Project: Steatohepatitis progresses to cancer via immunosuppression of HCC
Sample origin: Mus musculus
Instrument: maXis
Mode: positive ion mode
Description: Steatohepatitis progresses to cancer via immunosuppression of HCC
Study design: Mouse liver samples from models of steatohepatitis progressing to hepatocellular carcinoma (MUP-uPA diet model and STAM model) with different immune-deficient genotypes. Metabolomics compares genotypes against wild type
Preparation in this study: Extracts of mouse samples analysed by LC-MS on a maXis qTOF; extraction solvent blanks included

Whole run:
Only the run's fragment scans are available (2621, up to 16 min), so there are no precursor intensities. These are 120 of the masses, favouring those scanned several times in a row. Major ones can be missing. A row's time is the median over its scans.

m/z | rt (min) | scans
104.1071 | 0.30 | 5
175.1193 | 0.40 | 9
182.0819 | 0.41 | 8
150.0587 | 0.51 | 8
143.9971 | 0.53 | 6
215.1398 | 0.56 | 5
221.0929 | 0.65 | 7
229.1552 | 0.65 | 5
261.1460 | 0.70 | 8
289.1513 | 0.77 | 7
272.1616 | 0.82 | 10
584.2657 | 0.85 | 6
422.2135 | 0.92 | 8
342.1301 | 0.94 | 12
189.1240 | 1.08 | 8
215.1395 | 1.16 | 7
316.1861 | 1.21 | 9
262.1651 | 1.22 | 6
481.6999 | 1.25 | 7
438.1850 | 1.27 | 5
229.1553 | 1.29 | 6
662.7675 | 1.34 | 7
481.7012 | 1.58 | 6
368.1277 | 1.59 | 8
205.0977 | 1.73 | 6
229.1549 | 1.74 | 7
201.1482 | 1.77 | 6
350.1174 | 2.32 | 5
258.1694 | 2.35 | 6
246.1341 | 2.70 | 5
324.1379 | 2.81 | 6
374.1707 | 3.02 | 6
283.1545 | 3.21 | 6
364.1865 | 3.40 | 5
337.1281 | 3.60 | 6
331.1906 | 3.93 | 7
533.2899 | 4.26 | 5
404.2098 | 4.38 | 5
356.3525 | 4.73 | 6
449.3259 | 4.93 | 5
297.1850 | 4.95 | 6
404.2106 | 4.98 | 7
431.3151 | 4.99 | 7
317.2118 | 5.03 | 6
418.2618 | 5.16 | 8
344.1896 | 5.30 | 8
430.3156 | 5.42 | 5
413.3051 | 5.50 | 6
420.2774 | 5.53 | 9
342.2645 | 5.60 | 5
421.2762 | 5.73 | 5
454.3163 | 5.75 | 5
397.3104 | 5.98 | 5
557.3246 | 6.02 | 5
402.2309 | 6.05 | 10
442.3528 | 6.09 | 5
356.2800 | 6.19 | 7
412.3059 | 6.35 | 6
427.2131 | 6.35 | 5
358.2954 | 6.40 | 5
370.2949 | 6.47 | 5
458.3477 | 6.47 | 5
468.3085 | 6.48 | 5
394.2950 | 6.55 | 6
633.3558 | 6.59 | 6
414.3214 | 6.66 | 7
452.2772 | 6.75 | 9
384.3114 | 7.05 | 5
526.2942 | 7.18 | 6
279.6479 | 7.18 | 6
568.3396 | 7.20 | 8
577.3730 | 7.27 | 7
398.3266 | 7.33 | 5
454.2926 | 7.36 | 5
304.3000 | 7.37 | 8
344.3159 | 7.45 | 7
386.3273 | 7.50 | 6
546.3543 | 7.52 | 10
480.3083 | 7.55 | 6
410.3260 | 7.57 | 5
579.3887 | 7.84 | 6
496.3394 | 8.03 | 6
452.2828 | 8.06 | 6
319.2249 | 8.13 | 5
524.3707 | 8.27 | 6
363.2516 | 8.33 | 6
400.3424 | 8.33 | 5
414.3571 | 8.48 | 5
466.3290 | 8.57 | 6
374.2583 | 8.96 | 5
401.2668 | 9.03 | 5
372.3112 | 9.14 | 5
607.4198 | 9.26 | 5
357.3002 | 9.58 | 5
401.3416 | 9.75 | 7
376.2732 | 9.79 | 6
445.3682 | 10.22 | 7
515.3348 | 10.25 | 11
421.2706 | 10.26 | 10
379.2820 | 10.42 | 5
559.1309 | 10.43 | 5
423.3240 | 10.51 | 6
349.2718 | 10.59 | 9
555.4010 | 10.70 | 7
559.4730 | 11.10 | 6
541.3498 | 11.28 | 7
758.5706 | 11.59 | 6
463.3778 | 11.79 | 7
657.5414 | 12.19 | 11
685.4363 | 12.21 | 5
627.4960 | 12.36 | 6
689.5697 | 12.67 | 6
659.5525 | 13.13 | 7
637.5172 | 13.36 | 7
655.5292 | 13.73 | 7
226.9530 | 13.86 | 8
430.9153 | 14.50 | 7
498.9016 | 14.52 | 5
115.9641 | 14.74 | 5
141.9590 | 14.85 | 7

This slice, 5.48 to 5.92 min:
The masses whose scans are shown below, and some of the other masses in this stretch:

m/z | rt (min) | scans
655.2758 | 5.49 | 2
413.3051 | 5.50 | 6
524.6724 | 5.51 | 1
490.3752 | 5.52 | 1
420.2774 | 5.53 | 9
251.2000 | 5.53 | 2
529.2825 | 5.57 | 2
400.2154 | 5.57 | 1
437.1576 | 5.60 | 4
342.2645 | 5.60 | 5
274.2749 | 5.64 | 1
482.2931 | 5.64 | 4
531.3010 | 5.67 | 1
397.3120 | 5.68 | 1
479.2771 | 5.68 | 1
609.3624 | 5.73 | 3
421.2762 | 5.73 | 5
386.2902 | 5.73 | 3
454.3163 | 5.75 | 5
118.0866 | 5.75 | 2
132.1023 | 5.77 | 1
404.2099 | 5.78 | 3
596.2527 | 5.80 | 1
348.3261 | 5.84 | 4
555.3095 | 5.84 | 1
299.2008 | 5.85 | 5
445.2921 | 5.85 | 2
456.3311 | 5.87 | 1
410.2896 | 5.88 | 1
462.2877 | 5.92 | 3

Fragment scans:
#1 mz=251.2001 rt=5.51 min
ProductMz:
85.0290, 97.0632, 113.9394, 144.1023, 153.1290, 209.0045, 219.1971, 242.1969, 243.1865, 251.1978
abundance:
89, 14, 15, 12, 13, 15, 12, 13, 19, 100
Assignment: Low-mass fragments fit 153.1290 C10H17O+, 85.0290 C4H5O2+.

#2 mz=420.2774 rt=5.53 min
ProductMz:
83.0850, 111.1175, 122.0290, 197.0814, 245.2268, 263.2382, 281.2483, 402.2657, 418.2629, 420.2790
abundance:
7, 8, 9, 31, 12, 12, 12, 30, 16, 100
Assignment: Ion formula probably C24H38NO5+. A better scan would help confirm this.
Peak assignments: m/z 420.2790 C24H38NO5+ precursor | m/z 402.2657 C24H36NO4+ (loss of H2O) | m/z 281.2483 C18H33O2+ (loss of C6H5NO3) | m/z 263.2382 C18H31O+ (loss of C6H7NO4) | m/z 245.2268 C18H29+ (loss of C6H9NO5) | m/z 197.0814 C10H13O4+ | m/z 111.1175 C8H15+ | m/z 83.0850 C6H11+

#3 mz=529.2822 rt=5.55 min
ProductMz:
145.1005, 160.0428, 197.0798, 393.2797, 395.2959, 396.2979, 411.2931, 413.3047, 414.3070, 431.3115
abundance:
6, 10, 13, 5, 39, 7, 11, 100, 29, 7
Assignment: Ion formula probably C27H45O8S+. Likely class: Steroids and steroid derivatives.
Peak assignments: m/z 431.3115 C27H43O4+ (loss of H2O4S) | m/z 413.3047 C24H45O3S+ (loss of C3O5) | m/z 393.2797 C24H41O2S+ (loss of C3H4O6) | m/z 197.0798 C10H13O4+ | m/z 145.1005 C11H13+

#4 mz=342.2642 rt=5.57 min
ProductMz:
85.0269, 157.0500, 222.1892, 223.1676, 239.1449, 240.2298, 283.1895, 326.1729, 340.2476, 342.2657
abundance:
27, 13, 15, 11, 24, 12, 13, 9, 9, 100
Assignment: Ion formula probably C19H36NO4+. A better scan would help confirm this.

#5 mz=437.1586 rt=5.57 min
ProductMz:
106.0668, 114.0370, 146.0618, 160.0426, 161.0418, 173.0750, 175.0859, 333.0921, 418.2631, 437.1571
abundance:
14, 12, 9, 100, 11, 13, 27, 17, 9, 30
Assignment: Formula candidates: C17H29N2O9S+, score 0.10.

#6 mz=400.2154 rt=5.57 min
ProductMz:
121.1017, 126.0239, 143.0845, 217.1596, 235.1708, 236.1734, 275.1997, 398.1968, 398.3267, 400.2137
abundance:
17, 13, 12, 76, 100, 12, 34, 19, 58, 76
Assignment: Low-mass fragments fit 121.1017 C9H13+.

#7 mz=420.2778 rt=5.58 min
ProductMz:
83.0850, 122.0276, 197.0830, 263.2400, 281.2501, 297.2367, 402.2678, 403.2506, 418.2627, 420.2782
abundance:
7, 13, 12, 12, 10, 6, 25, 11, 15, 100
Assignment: Likely formula C21H41NO5S ([M+H]+, ion C21H42NO5S+).
Peak assignments: m/z 420.2782 C21H42NO5S+ precursor | m/z 403.2506 C21H39O5S+ (loss of NH3) | m/z 402.2678 C21H40NO4S+ (loss of H2O) | m/z 281.2501 C18H33O2+ (loss of C3H9NO3S) | m/z 197.0830 C7H17O4S+ | m/z 122.0276 C3H8NO2S+ | m/z 83.0850 C6H11+

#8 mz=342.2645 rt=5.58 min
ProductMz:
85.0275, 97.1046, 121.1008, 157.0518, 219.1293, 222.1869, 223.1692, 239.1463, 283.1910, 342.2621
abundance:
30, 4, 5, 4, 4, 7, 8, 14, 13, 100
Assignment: acylcarnitine; CAR 12:1; C19H35NO4; [M+H]+.
Peak assignments: m/z 342.2621 C19H36NO4+ precursor | m/z 283.1910 C16H27O4+ (loss of C3H9N) | m/z 223.1692 C14H23O2+ (loss of C5H13NO2) | m/z 222.1869 C14H24NO+ (loss of C5H12O3) | m/z 121.1008 C9H13+ | m/z 85.0275 C4H5O2+

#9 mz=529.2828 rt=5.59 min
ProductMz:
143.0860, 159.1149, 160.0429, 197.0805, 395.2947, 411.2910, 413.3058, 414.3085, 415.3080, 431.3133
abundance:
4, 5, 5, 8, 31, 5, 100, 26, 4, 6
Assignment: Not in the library, but it fragments like CARP toxin (CC(CCCC(CO)COS(=O)(=O)O)C1CCC2C3C(O)CC4CC(O)CCC4(C)C3CC(O)C12C) offset by -4.0313 = -H4. That gives C27H44O8S ([M+H]+). The scaffold is a hypothesis.
Peak assignments: m/z 413.3058 C24H45O3S+ (loss of C3O5) | m/z 395.2947 C24H43O2S+ (loss of C3H2O6) | m/z 159.1149 C12H15+ | m/z 143.0860 C11H11+

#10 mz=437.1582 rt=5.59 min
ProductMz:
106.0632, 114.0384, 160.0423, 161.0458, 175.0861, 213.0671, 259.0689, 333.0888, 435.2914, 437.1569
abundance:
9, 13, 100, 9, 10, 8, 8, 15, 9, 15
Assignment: Formula candidates: C17H29N2O9S+, score 0.10.

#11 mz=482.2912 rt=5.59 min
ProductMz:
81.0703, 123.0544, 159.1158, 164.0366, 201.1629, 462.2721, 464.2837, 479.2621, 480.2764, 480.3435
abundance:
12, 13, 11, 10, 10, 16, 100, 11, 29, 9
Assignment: Neutral losses: H2O to 464.2837. Low-mass fragments fit 81.0703 C6H9+. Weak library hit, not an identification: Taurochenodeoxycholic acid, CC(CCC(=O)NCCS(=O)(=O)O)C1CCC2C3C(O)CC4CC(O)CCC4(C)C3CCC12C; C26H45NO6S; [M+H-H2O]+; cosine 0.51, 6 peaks.

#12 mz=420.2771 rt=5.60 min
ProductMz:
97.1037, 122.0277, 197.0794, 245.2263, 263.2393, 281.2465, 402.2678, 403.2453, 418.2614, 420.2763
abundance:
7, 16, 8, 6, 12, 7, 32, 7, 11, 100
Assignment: Likely formula C21H41NO5S ([M+H]+, ion C21H42NO5S+).
Peak assignments: m/z 420.2763 C21H42NO5S+ precursor | m/z 402.2678 C21H40NO4S+ (loss of H2O) | m/z 281.2465 C18H33O2+ (loss of C3H9NO3S) | m/z 263.2393 C18H31O+ | m/z 245.2263 C18H29+ | m/z 197.0794 C10H13O4+ | m/z 122.0277 C3H8NO2S+

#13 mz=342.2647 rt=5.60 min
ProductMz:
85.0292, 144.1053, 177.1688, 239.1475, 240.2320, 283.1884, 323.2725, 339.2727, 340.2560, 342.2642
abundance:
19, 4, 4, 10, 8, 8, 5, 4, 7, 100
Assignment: Ion formula probably C19H36NO4+.

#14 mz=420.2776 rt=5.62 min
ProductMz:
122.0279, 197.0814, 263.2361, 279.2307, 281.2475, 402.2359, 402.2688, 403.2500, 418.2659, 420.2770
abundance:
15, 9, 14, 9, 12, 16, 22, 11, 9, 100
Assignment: Likely formula C21H41NO5S ([M+H]+, ion C21H42NO5S+).
Peak assignments: m/z 420.2770 C21H42NO5S+ precursor | m/z 403.2500 C21H39O5S+ (loss of NH3) | m/z 402.2688 C21H40NO4S+ (loss of H2O) | m/z 281.2475 C18H33O2+ (loss of C3H9NO3S) | m/z 279.2307 C18H31O2+ | m/z 263.2361 C18H31O+ | m/z 197.0814 C10H13O4+ | m/z 122.0279 C3H8NO2S+

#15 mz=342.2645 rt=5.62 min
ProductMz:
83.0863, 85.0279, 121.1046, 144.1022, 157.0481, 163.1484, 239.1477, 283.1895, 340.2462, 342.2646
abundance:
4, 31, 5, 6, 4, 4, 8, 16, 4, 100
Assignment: Fragments are those of a acylcarnitine. Mass fits CAR 12:1, C19H35NO4, as [M+H]+. The chain is known only by its carbons and double bonds.
Peak assignments: m/z 342.2646 C19H36NO4+ precursor | m/z 283.1895 C16H27O4+ (loss of C3H9N) | m/z 163.1484 C12H19+ (loss of C7H17NO4) | m/z 157.0481 C7H9O4+ (loss of C12H27N) | m/z 144.1022 C7H14NO2+ (loss of C12H22O2) | m/z 85.0279 C4H5O2+ | m/z 83.0863 C6H11+

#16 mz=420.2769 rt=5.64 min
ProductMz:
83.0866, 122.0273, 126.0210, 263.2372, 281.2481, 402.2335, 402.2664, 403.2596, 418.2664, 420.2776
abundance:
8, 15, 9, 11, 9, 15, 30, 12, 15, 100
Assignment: Likely formula C21H41NO5S ([M+H]+, ion C21H42NO5S+).
Peak assignments: m/z 420.2776 C21H42NO5S+ precursor | m/z 402.2664 C21H40NO4S+ (loss of H2O) | m/z 281.2481 C18H33O2+ (loss of C3H9NO3S) | m/z 263.2372 C18H31O+ | m/z 126.0210 C2H8NO3S+ | m/z 122.0273 C3H8NO2S+ | m/z 83.0866 C6H11+

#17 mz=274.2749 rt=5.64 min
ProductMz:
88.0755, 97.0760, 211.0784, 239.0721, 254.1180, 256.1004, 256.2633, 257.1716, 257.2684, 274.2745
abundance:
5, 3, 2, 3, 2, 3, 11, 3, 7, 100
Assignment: Ion formula probably C16H36NO2+.

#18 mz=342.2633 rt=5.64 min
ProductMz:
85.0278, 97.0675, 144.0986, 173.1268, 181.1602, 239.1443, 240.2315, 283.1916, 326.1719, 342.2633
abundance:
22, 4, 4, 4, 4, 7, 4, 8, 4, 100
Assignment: Ion formula probably C19H36NO4+.

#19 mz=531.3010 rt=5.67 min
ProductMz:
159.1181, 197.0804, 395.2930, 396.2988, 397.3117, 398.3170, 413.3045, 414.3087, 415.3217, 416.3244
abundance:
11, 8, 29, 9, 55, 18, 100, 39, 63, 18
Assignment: The ion is C27H47O8S+. Likely class: Steroids and steroid derivatives.
Candidates, with the chance of each: 5beta-scymnol sulfate, CC(CCC(O)C(CO)COS(=O)(=O)O)C1CCC2C3C(O)CC4CC(O)CCC4(C)C3CC(O)C12C as [M+H-H2O]+ (0.19) | CC(CCCC(C)C1CCC2C3C(O)CC4CC(OS(=O)(=O)O)CCC4(C)C3CC(O)C12C)C(=O)O as [M+H]+ (in silico) (0.03) | not listed (0.78)
Peak assignments: m/z 415.3217 C24H47O3S+ (loss of C3O5) | m/z 413.3045 C24H45O3S+ (loss of C3H2O5) | m/z 397.3117 C24H45O2S+ (loss of C3H2O6) | m/z 197.0804 C10H13O4+ | m/z 159.1181 C12H15+

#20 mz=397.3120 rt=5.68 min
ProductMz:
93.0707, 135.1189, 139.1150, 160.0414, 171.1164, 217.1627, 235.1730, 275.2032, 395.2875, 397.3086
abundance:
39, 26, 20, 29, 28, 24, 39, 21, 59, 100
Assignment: Low-mass fragments fit 93.0707 C7H9+.

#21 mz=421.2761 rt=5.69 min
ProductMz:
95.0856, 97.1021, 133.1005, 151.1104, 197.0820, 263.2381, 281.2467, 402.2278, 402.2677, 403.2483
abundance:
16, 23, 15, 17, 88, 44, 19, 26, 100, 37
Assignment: Low-mass fragments fit 97.1021 C7H13+.

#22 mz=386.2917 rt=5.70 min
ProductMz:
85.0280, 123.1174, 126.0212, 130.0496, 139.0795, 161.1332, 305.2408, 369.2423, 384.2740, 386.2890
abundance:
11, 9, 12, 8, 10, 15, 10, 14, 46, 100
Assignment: Ion formula probably C21H40NO5+. A better scan would help confirm this.

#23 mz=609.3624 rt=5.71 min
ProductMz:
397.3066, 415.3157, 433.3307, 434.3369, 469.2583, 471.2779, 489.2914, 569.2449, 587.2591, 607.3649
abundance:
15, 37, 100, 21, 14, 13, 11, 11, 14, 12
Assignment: Ion formula probably C33H53O10+.
Peak assignments: m/z 433.3307 C27H45O4+ (loss of C6H8O6) | m/z 415.3157 C27H43O3+ (loss of C6H10O7) | m/z 397.3066 C27H41O2+

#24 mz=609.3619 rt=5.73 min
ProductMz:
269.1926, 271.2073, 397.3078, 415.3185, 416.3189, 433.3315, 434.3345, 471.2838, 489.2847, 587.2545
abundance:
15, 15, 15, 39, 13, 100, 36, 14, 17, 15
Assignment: Ion formula probably C33H53O10+.
Peak assignments: m/z 489.2847 C28H41O7+ (loss of C5H12O3) | m/z 433.3315 C27H45O4+ (loss of C6H8O6) | m/z 415.3185 C27H43O3+ (loss of C6H10O7) | m/z 397.3078 C27H41O2+ | m/z 271.2073 C19H27O+ | m/z 269.1926 C19H25O+

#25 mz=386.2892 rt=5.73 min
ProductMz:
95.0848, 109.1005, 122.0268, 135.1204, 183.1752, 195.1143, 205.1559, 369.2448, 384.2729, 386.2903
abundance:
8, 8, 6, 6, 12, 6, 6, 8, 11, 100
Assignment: Ion formula probably C21H40NO5+.

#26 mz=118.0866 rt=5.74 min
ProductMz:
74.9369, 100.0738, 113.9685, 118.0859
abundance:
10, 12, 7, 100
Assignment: Ion formula probably C5H12NO2+.

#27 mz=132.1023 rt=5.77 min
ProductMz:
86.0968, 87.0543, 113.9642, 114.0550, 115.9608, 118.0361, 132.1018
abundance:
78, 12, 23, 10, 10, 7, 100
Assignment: Likely formula C6H13NO2 ([M+H]+, ion C6H14NO2+). Likely class: Carboxylic acids and derivatives. A better scan would help confirm this.
Candidates for C6H13NO2 [M+H]+, with the chance of each: Leucine, CC(C)CC(N)C(=O)O (0.41) | Isoleucine, CCC(C)C(N)C(=O)O (0.09) | not listed (0.50)
Peak assignments: m/z 132.1018 C6H14NO2+ precursor | m/z 86.0968 C5H12N+ (loss of CH2O2)

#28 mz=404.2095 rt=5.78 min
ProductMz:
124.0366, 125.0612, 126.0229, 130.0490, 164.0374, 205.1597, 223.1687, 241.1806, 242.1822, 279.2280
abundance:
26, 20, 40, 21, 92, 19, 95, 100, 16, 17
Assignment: Ion formula probably C19H34NO6S+.
Peak assignments: m/z 241.1806 C14H25O3+ (loss of C5H9NO3S) | m/z 223.1687 C14H23O2+ (loss of C5H11NO4S) | m/z 164.0374 C5H10NO3S+ | m/z 130.0490 C5H8NO3+ | m/z 126.0229 C2H8NO3S+ | m/z 125.0612 C7H9O2+

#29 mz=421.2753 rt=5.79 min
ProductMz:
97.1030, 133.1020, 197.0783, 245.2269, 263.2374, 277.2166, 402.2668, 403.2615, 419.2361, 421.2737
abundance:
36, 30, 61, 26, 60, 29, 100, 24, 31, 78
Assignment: Ion formula probably C26H38NaO3+. This ion alone may not settle the call.
Peak assignments: m/z 421.2737 C26H38NaO3+ precursor | m/z 403.2615 C26H36NaO2+ (loss of H2O) | m/z 277.2166 C18H29O2+ (loss of C8H9NaO) | m/z 263.2374 C18H31O+ (loss of C8H7NaO2) | m/z 245.2269 C18H29+ (loss of C8H9NaO3) | m/z 133.1020 C10H13+

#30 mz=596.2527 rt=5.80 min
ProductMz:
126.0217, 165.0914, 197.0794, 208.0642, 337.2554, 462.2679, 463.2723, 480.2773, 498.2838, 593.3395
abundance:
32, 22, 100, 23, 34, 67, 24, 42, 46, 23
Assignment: Ion formula probably C26H46NO10S2+.
Candidates for C26H45NO10S2 [M+H]+, with the chance of each: 3-Sulfocholyltaurine, CC(CCC(=O)NCCS(=O)(=O)O)C1CCC2C3C(O)CC4CC(OS(=O)(=O)O)CCC4(C)C3CC(O)C12C (0.10) | not listed (0.90)
Peak assignments: m/z 498.2838 C26H44NO6S+ (loss of H2O4S) | m/z 208.0642 C7H14NO4S+ | m/z 197.0794 C10H13O4+ | m/z 165.0914 C10H13O2+ | m/z 126.0217 C2H8NO3S+

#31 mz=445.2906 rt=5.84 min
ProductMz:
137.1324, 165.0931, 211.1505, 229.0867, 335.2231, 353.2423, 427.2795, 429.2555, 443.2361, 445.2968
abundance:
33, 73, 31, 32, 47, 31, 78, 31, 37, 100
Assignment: Ion formula probably C27H41O5+. A better scan would help confirm this. Much of the strong signal is not assigned to this ion.

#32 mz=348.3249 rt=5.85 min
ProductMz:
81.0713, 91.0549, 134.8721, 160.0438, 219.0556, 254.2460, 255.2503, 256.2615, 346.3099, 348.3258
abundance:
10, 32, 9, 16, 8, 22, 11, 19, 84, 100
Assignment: Ion formula probably C23H42NO+. A better scan would help confirm this.

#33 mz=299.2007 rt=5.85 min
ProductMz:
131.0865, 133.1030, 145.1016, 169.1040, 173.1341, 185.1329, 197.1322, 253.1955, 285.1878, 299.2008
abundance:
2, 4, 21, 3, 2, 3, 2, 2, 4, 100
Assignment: The ion is C20H27O2+.
Peak assignments: m/z 299.2008 C20H27O2+ precursor | m/z 253.1955 C19H25+ (loss of CH2O2) | m/z 197.1322 C15H17+ (loss of C5H10O2) | m/z 185.1329 C14H17+ (loss of C6H10O2) | m/z 173.1341 C13H17+ (loss of C7H10O2) | m/z 145.1016 C11H13+ (loss of C9H14O2) | m/z 131.0865 C10H11+ (loss of C10H16O2)

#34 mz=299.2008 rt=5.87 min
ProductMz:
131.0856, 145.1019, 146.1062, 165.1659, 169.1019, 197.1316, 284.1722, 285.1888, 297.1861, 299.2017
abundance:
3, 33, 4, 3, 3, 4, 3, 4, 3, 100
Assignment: The ion is C20H27O2+.
Peak assignments: m/z 299.2017 C20H27O2+ precursor | m/z 197.1316 C15H17+ (loss of C5H10O2) | m/z 169.1019 C13H13+ (loss of C7H14O2) | m/z 145.1019 C11H13+ (loss of C9H14O2) | m/z 131.0856 C10H11+ (loss of C10H16O2)

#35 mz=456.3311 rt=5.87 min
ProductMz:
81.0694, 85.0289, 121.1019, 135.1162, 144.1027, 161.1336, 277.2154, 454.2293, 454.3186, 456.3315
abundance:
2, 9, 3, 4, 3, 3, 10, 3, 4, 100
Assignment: Fragments are those of a acylcarnitine. Mass fits CAR 18:2;O2, C25H45NO6, as [M+H]+.
Peak assignments: m/z 456.3315 C25H46NO6+ precursor | m/z 277.2154 C18H29O2+ (loss of C7H17NO4) | m/z 161.1336 C12H17+ | m/z 144.1027 C7H14NO2+ | m/z 135.1162 C10H15+ | m/z 121.1019 C9H13+ | m/z 85.0289 C4H5O2+ | m/z 81.0694 C6H9+

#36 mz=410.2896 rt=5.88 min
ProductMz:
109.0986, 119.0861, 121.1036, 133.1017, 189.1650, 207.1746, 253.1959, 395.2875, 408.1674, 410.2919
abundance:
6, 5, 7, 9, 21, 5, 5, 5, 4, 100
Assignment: Ion formula probably C23H40NO5+.
Peak assignments: m/z 410.2919 C23H40NO5+ precursor | m/z 207.1746 C14H23O+ | m/z 189.1650 C14H21+ | m/z 133.1017 C10H13+ | m/z 119.0861 C9H11+

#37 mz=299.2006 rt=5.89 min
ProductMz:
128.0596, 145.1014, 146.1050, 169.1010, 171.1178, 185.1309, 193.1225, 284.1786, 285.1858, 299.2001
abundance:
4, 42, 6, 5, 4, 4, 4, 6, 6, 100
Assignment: Ion formula probably C20H27O2+.
Peak assignments: m/z 299.2001 C20H27O2+ precursor | m/z 285.1858 C19H25O2+ (loss of CH2) | m/z 193.1225 C12H17O2+ (loss of C8H10) | m/z 185.1309 C14H17+ (loss of C6H10O2) | m/z 171.1178 C13H15+ (loss of C7H12O2) | m/z 169.1010 C13H13+ (loss of C7H14O2) | m/z 145.1014 C11H13+ (loss of C9H14O2)

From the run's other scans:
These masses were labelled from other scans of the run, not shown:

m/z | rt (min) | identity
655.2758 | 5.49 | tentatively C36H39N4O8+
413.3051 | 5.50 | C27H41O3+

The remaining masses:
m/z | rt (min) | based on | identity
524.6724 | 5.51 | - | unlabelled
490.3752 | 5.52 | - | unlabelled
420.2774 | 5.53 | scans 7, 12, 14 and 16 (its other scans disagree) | probably C21H41NO5S [M+H]+
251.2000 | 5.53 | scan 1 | unlabelled
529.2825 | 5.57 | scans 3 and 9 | probably C27H44O8S [M+H]+
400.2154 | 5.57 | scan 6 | unlabelled
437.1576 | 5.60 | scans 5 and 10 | unlabelled
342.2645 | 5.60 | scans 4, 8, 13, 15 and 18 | CAR 12:1, C19H35NO4 [M+H]+
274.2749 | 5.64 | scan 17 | tentatively C16H36NO2+
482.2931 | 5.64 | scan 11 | unlabelled
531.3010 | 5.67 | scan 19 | C27H47O8S+
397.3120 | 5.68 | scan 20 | unlabelled
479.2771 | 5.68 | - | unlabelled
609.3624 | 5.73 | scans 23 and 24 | tentatively C33H53O10+
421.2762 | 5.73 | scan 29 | tentatively C26H38NaO3+
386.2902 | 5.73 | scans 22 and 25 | tentatively C21H40NO5+
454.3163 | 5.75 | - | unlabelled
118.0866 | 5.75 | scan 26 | tentatively C5H12NO2+
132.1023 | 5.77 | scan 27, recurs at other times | probably C6H13NO2 [M+H]+ (perhaps background, or a peak's tail)
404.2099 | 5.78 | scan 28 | tentatively C19H34NO6S+
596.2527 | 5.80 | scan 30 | tentatively C26H46NO10S2+
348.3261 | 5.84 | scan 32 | tentatively C23H42NO+
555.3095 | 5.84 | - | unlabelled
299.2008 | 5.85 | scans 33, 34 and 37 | C20H27O2+
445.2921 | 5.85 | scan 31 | tentatively C27H41O5+ (the spectrum may be mixed)
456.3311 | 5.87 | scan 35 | CAR 18:2;O2, C25H45NO6 [M+H]+
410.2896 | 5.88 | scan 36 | tentatively C23H40NO5+
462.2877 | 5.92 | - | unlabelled